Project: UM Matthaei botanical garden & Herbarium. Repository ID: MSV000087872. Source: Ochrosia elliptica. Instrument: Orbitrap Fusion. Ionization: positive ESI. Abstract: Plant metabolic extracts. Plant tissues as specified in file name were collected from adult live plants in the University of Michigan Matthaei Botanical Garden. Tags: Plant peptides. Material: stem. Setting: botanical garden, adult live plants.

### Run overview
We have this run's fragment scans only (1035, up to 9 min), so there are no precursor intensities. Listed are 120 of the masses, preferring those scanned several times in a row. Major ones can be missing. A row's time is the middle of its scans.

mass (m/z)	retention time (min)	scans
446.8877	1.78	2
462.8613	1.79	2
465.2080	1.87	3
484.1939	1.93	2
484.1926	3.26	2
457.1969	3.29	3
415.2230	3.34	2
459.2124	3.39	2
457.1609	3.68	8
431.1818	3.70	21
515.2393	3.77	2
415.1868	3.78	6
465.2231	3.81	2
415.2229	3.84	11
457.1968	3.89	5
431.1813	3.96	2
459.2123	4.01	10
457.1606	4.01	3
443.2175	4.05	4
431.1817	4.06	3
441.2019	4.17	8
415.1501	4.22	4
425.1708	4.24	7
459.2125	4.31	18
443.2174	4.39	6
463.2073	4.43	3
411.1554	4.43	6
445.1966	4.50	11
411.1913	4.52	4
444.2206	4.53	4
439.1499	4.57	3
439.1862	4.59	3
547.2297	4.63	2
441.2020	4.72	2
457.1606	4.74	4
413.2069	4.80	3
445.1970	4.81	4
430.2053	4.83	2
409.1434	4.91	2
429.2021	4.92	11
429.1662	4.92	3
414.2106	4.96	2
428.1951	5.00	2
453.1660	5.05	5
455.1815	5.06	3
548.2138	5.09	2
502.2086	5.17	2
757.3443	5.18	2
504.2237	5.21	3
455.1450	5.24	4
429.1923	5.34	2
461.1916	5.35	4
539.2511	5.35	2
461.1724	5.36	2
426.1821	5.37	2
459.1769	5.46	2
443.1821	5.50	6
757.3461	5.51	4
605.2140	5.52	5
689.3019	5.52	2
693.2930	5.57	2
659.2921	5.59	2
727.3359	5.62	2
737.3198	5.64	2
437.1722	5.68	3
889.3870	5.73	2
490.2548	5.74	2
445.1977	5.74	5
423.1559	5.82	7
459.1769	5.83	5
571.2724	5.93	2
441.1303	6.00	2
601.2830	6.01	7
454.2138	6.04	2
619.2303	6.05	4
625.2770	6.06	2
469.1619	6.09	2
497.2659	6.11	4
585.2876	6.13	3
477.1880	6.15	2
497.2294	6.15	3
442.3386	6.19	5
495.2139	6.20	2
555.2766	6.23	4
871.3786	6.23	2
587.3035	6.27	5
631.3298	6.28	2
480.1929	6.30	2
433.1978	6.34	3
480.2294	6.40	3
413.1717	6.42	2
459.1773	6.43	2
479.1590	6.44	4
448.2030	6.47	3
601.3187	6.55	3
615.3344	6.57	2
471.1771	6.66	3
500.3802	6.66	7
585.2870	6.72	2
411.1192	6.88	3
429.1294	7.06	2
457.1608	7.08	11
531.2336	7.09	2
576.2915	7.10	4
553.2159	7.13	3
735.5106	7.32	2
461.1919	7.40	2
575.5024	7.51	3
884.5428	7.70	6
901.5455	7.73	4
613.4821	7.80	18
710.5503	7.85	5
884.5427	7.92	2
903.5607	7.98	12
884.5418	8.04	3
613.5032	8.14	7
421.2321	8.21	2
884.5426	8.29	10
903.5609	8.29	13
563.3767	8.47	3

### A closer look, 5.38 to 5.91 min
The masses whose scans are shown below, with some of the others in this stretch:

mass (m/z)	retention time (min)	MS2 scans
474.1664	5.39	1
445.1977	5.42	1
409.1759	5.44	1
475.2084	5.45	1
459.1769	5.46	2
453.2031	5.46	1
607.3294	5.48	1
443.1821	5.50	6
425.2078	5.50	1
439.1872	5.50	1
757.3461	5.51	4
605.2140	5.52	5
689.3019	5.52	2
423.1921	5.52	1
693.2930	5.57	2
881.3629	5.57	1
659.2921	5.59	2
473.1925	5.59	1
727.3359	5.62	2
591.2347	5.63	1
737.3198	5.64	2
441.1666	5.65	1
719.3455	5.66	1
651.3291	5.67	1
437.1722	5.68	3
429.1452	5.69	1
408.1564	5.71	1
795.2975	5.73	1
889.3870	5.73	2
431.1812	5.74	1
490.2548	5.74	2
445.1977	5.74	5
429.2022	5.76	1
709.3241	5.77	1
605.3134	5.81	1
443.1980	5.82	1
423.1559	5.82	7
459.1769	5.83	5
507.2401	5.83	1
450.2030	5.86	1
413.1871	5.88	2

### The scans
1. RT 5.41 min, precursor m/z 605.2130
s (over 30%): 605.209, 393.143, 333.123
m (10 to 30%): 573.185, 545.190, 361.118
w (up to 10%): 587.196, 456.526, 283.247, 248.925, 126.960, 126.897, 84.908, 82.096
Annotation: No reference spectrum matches. Candidate ion formulas, none certain: C32H33N2O10+ 0.14. Precursor loses C2H4O2 to 545.190.

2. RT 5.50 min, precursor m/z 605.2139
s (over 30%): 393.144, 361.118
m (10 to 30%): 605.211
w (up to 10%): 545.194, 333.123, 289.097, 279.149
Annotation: Ion formula probably C30H35O13+. The selected precursor is its M+2 isotope peak.

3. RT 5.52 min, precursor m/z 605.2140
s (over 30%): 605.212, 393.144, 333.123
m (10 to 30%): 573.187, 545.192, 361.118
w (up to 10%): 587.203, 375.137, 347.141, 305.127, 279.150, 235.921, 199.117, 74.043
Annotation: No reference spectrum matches. Candidate ion formulas, none certain: C32H33N2O10+ 0.36. Precursor loses H2O to 587.203, CH4O to 573.187, C2H4O2 to 545.192.

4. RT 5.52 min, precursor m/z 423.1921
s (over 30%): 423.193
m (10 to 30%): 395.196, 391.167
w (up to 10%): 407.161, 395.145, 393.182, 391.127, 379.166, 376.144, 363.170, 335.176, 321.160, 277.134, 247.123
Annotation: Ion formula probably C24H27N2O5+. Confidence 0.79.
Fragment ions:
247.123 = C17H15N2+ loss of C7H12O5
277.134 = C18H17N2O+ loss of C6H10O4
321.160 = C20H21N2O2+ loss of C4H6O3
335.176 = C21H23N2O2+ loss of C3H4O3
363.170 = C22H23N2O3+ loss of C2H4O2
379.166 = C22H23N2O4+ loss of C2H4O
391.167 = C23H23N2O4+ loss of CH4O
393.182 = C23H25N2O4+ loss of CH2O
395.196 = C23H27N2O4+ loss of CO
407.161 = C23H23N2O5+ loss of CH4
423.193 = C24H27N2O5+ precursor

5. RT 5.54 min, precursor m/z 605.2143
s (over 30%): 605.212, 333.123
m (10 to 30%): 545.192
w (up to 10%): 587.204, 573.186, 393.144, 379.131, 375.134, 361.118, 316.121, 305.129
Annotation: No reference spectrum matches. Candidate ion formulas, none certain: C32H33N2O10+ 0.21. Precursor loses H2O to 587.204, C2H4O2 to 545.192.

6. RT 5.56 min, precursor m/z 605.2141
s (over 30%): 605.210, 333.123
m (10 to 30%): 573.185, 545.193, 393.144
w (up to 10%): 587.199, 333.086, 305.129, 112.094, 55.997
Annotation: Ion formula probably C30H35O13+. The selected precursor is its M+2 isotope peak.

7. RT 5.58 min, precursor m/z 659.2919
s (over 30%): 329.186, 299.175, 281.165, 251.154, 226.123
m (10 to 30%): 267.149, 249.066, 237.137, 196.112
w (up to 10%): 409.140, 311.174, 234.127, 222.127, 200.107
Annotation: Composition C31H47O15+; not identified further. This scan alone may not settle the call. Some main peaks are unassigned, so the spectrum may be mixed.

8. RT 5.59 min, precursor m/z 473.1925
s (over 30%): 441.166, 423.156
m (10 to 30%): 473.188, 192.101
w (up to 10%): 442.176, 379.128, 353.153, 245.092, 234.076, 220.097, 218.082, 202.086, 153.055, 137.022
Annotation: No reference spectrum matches. Candidate ion formulas, none certain: C19H34N2NaO8S+ 0.23. Precursor loses CH4O to 441.166. Low-mass fragments fit 153.055 C8H9O3+.

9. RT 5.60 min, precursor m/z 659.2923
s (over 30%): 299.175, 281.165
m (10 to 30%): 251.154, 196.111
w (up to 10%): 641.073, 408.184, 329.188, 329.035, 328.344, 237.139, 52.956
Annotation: Composition C31H47O15+; not identified further. This scan alone may not settle the call. Some main peaks are unassigned, so the spectrum may be mixed.

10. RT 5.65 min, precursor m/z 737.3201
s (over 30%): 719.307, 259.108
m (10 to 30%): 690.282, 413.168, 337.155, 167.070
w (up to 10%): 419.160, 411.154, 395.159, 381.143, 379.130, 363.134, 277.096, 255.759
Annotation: Best formula C38H45FN4O10 as [M+H]+; not identified further.
Fragment ions:
167.070 = C9H11O3+
259.108 = C14H15N2O3+
690.282 = C37H41FN3O9+ loss of CH5NO
719.307 = C38H44FN4O9+ loss of H2O

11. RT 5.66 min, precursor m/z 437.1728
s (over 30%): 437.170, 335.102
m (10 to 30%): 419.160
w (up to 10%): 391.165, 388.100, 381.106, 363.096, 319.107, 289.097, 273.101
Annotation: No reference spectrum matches. Candidate ion formulas, none certain: C24H25N2O6+ 0.58. The first would be C24H24N2O6 as [M+H]+. Assuming C24H25N2O6+: fragment formulas: 419.160 C24H23N2O5+, 363.096 C20H15N2O5+, 335.102 C19H15N2O4+, 289.097 C18H13N2O2+, 273.101 C18H13N2O+.

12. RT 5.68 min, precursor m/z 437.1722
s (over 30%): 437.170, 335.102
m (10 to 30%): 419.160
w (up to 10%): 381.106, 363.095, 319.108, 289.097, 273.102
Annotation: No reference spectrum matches. Candidate ion formulas, none certain: C24H25N2O6+ 0.50. The first would be C24H24N2O6 as [M+H]+. Assuming C24H25N2O6+: assigned ions: 419.160 C24H23N2O5+, 335.102 C19H15N2O4+, 289.097 C18H13N2O2+, 273.102 C18H13N2O+.

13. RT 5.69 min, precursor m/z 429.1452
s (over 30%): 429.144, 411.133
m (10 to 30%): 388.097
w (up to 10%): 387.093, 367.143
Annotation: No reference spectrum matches. Candidate ion formulas, none certain: C25H21N2O5+ 0.62. The first would be C25H20N2O5 as [M+H]+. Assuming C25H21N2O5+: assigned product ions: 411.133 C25H19N2O4+, 367.143 C24H19N2O2+.

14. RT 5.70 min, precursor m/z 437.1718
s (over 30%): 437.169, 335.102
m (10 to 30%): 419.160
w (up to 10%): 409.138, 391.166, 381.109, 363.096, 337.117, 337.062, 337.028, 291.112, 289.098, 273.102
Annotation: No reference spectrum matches. Candidate ion formulas, none certain: C24H25N2O6+ 0.84. The first would be C24H24N2O6 as [M+H]+. Assuming C24H25N2O6+: fragments: 419.160 C24H23N2O5+, 381.109 C20H17N2O6+, 363.096 C20H15N2O5+, 337.117 C19H17N2O4+, 335.102 C19H15N2O4+, 289.098 C18H13N2O2+, 273.102 C18H13N2O+.

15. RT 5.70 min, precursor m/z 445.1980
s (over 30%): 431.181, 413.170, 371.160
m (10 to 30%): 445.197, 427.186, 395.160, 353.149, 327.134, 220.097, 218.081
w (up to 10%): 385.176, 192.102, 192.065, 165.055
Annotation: C23H29N2O7+; most likely C23H28N2O7 as [M+H]+. No structure assigned. Confidence 0.86.
Fragment ions:
192.102 = C11H14NO2+
218.081 = C12H12NO3+
220.097 = C12H14NO3+
327.134 = C18H19N2O4+ loss of C5H10O3
353.149 = C20H21N2O4+ loss of C3H8O3
371.160 = C20H23N2O5+ loss of C3H6O2
395.160 = C22H23N2O5+
413.170 = C22H25N2O6+ loss of CH4O
427.186 = C23H27N2O6+ loss of H2O
431.181 = C22H27N2O7+ loss of CH2
445.197 = C23H29N2O7+ precursor

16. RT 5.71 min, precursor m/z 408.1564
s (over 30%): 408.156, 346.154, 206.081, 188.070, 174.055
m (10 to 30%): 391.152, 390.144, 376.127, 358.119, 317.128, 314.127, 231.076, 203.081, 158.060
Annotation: Ion formula probably C22H22N3O5+. Confidence 0.64.
Fragment ions:
158.060 = C10H8NO+
174.055 = C10H8NO2+
188.070 = C11H10NO2+
203.081 = C11H11N2O2+
206.081 = C11H12NO3+
231.076 = C12H11N2O3+ loss of C10H11NO2
314.127 = C20H16N3O+ loss of C2H6O4
317.128 = C20H17N2O2+ loss of C2H5NO3
346.154 = C21H20N3O2+ loss of CH2O3
358.119 = C21H16N3O3+
390.144 = C22H20N3O4+ loss of H2O
391.152 = C22H21N3O4+•
408.156 = C22H22N3O5+ precursor

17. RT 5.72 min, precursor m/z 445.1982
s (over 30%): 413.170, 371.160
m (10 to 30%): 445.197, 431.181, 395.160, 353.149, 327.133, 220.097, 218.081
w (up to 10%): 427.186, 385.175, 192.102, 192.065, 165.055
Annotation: C23H29N2O7+; most likely C23H28N2O7 as [M+H]+. No structure assigned. Confidence 0.86. Likely class: Indoles and derivatives.
Fragment ions:
192.102 = C11H14NO2+
218.081 = C12H12NO3+
220.097 = C12H14NO3+
327.133 = C18H19N2O4+ loss of C5H10O3
353.149 = C20H21N2O4+ loss of C3H8O3
371.160 = C20H23N2O5+ loss of C3H6O2
395.160 = C22H23N2O5+
413.170 = C22H25N2O6+ loss of CH4O
427.186 = C23H27N2O6+ loss of H2O
431.181 = C22H27N2O7+ loss of CH2
445.197 = C23H29N2O7+ precursor

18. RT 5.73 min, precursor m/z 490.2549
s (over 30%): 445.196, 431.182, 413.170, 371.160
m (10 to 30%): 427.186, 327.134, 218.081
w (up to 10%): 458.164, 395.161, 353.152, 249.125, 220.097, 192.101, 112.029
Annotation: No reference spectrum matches. Candidate ion formulas, none certain: C25H36N3O7+ 0.37. Precursor loses C2H7N to 445.196, C3H9N to 431.182.

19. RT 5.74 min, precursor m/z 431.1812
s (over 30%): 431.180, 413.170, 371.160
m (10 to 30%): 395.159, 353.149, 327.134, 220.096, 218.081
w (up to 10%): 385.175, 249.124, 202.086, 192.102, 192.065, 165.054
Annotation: Composition C22H27N2O7+; not identified further. Confidence 0.99.
Fragment ions:
192.102 = C11H14NO2+
218.081 = C12H12NO3+
220.096 = C12H14NO3+
327.134 = C18H19N2O4+ loss of C4H8O3
353.149 = C20H21N2O4+ loss of C2H6O3
371.160 = C20H23N2O5+ loss of C2H4O2
395.159 = C22H23N2O5+ loss of 2 H2O
413.170 = C22H25N2O6+ loss of H2O
431.180 = C22H27N2O7+ precursor

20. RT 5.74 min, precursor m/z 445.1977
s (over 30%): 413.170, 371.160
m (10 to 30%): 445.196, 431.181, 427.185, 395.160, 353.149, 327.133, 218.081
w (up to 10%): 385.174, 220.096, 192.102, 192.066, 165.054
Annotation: C23H29N2O7+; most likely C23H28N2O7 as [M+H]+. No structure assigned. Confidence 0.86. Likely class: Indoles and derivatives.
Fragment ions:
165.054 = C9H9O3+
192.102 = C11H14NO2+
218.081 = C12H12NO3+
220.096 = C12H14NO3+
327.133 = C18H19N2O4+ loss of C5H10O3
353.149 = C20H21N2O4+ loss of C3H8O3
371.160 = C20H23N2O5+ loss of C3H6O2
395.160 = C22H23N2O5+
413.170 = C22H25N2O6+ loss of CH4O
427.185 = C23H27N2O6+ loss of H2O
431.181 = C22H27N2O7+ loss of CH2
445.196 = C23H29N2O7+ precursor

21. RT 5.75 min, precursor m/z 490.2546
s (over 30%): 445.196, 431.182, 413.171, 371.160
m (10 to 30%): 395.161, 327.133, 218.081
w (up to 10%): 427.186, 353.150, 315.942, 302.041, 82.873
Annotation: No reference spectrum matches. Candidate ion formulas, none certain: C25H36N3O7+ 0.25. Precursor loses C2H7N to 445.196, C3H9N to 431.182.

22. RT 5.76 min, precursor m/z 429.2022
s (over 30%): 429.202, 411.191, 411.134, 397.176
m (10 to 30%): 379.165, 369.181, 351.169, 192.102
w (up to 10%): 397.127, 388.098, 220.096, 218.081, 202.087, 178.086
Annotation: Composition C23H29N2O6+; not identified further. Confidence 0.98.
Ranked candidates for C23H28N2O6 [M+H]+:
COC(=O)C1=COC(C)C2CN3CC(O)c4c([nH]c5cc(OC)c(OC)cc45)C3CC12 (in silico) (0.11)
Carapanaubine, COC(=O)C1=COC(C)C2CN3CCC4(C(=O)Nc5cc(OC)c(OC)cc54)C3CC12 (0.06)
COC(=O)C1=COC(C)C2CN3CCC4(O)C(=Nc5cc(OC)c(OC)cc54)C3CC12 (in silico) (0.03)
CCC1CC2CC3(C(=O)OC)C4=Nc5cc(OC)c(OC)cc5C4(O)CCN(C2=O)C13 (in silico) (0.03)
none of these (0.77)
Fragment ions:
178.086 = C10H12NO2+
192.102 = C11H14NO2+
202.087 = C12H12NO2+
218.081 = C12H12NO3+
220.096 = C12H14NO3+
351.169 = C21H23N2O3+ loss of C2H6O3
369.181 = C21H25N2O4+ loss of C2H4O2
379.165 = C22H23N2O4+
397.176 = C22H25N2O5+ loss of CH4O
411.191 = C23H27N2O5+ loss of H2O
429.202 = C23H29N2O6+ precursor

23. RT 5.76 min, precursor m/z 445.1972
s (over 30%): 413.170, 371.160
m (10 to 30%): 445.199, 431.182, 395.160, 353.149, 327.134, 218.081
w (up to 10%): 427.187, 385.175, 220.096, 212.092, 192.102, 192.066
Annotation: C23H29N2O7+; most likely C23H28N2O7 as [M+H]+. No structure assigned. Confidence 0.86.
Fragment ions:
192.102 = C11H14NO2+
218.081 = C12H12NO3+
220.096 = C12H14NO3+
327.134 = C18H19N2O4+ loss of C5H10O3
353.149 = C20H21N2O4+ loss of C3H8O3
371.160 = C20H23N2O5+ loss of C3H6O2
395.160 = C22H23N2O5+
413.170 = C22H25N2O6+ loss of CH4O
427.187 = C23H27N2O6+ loss of H2O
431.182 = C22H27N2O7+ loss of CH2
445.199 = C23H29N2O7+ precursor

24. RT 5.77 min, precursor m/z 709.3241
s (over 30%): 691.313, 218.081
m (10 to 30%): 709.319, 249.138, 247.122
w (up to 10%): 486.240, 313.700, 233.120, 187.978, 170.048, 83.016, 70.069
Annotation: Level 4: C38H46F2N4O5S | [M+H]+.
Fragment ions:
170.048 = C4H12NO4S+
691.313 = C38H45F2N4O4S+ loss of H2O
709.319 = C38H47F2N4O5S+ precursor

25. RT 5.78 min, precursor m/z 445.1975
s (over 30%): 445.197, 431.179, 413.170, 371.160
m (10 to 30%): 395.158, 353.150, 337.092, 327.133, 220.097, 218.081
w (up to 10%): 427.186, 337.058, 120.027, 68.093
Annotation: C23H29N2O7+; most likely C23H28N2O7 as [M+H]+. No structure assigned. Confidence 0.86. Likely class: Indoles and derivatives.
Fragment ions:
218.081 = C12H12NO3+
220.097 = C12H14NO3+
327.133 = C18H19N2O4+ loss of C5H10O3
353.150 = C20H21N2O4+ loss of C3H8O3
371.160 = C20H23N2O5+ loss of C3H6O2
413.170 = C22H25N2O6+ loss of CH4O
427.186 = C23H27N2O6+ loss of H2O
445.197 = C23H29N2O7+ precursor

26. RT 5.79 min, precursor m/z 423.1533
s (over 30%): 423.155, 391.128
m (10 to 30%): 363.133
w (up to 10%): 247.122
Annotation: C23H23N2O6+; most likely C23H22N2O6 as [M+H]+. No structure assigned. Confidence 0.92.
Fragment ions:
363.133 = C21H19N2O4+ loss of C2H4O2
391.128 = C22H19N2O5+ loss of CH4O
423.155 = C23H23N2O6+ precursor

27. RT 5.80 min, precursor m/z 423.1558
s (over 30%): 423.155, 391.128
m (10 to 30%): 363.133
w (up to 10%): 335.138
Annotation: C23H23N2O6+; most likely C23H22N2O6 as [M+H]+. No structure assigned. Confidence 0.92.
Fragment ions:
363.133 = C21H19N2O4+ loss of C2H4O2
391.128 = C22H19N2O5+ loss of CH4O
423.155 = C23H23N2O6+ precursor

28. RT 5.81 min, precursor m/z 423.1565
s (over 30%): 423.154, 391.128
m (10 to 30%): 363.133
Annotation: C23H23N2O6+; most likely C23H22N2O6 as [M+H]+. No structure assigned. Confidence 0.92.
Fragment ions:
363.133 = C21H19N2O4+ loss of C2H4O2
391.128 = C22H19N2O5+ loss of CH4O
423.154 = C23H23N2O6+ precursor

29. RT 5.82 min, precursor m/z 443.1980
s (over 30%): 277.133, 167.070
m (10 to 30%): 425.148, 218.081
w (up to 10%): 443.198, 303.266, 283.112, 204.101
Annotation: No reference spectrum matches. Candidate ion formulas, none certain: C27H27N2O4+ 0.09.

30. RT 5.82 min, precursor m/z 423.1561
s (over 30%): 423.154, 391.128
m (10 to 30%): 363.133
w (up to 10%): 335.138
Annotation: C23H23N2O6+; most likely C23H22N2O6 as [M+H]+. No structure assigned. Confidence 0.92.
Fragment ions:
363.133 = C21H19N2O4+ loss of C2H4O2
391.128 = C22H19N2O5+ loss of CH4O
423.154 = C23H23N2O6+ precursor

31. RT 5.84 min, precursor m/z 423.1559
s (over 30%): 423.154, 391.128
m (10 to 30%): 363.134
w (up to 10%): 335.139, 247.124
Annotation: C23H23N2O6+; most likely C23H22N2O6 as [M+H]+. No structure assigned. Confidence 0.92.
Fragment ions:
363.134 = C21H19N2O4+ loss of C2H4O2
391.128 = C22H19N2O5+ loss of CH4O
423.154 = C23H23N2O6+ precursor

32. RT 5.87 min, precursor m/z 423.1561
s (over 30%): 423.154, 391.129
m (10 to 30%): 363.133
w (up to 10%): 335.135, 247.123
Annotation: C23H23N2O6+; most likely C23H22N2O6 as [M+H]+. No structure assigned. Confidence 0.92.
Fragment ions:
247.123 = C17H15N2+ loss of C6H8O6
363.133 = C21H19N2O4+ loss of C2H4O2
391.129 = C22H19N2O5+ loss of CH4O
423.154 = C23H23N2O6+ precursor

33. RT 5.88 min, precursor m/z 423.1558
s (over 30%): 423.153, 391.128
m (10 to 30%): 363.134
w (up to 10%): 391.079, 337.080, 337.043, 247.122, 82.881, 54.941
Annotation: C23H23N2O6+; most likely C23H22N2O6 as [M+H]+. No structure assigned. This scan alone may not settle the call. Confidence 0.86.
Fragment ions:
247.122 = C14H17NO3+•
363.134 = C21H19N2O4+ loss of C2H4O2
391.128 = C22H19N2O5+ loss of CH4O
423.153 = C23H23N2O6+ precursor

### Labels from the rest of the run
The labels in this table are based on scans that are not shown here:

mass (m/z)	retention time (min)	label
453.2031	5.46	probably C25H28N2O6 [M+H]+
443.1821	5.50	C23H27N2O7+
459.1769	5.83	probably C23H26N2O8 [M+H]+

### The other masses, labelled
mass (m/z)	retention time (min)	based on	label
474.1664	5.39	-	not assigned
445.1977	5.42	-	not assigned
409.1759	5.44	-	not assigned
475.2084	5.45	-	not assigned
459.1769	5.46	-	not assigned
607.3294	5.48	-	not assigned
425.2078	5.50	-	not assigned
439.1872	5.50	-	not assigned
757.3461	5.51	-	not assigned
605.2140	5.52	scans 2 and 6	perhaps an isotope peak of C30H35O13+
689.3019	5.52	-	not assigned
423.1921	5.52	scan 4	tentatively C24H27N2O5+
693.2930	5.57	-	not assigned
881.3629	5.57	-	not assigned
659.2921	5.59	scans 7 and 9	probably C31H47O15+ (the spectrum may be mixed)
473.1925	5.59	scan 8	not assigned
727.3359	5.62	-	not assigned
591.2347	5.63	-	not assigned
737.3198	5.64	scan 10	probably C38H45FN4O10 [M+H]+
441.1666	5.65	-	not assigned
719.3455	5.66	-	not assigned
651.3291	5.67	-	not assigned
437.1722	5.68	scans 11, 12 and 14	not assigned
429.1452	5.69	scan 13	not assigned
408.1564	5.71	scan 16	tentatively C22H22N3O5+
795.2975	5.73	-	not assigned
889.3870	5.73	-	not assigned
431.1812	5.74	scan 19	C22H27N2O7+
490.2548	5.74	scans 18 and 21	not assigned
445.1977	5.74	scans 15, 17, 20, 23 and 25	probably C23H28N2O7 [M+H]+
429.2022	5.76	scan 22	C23H29N2O6+
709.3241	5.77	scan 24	probably C38H46F2N4O5S [M+H]+
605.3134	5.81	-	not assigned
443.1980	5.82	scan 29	not assigned
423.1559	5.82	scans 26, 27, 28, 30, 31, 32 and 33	probably C23H22N2O6 [M+H]+
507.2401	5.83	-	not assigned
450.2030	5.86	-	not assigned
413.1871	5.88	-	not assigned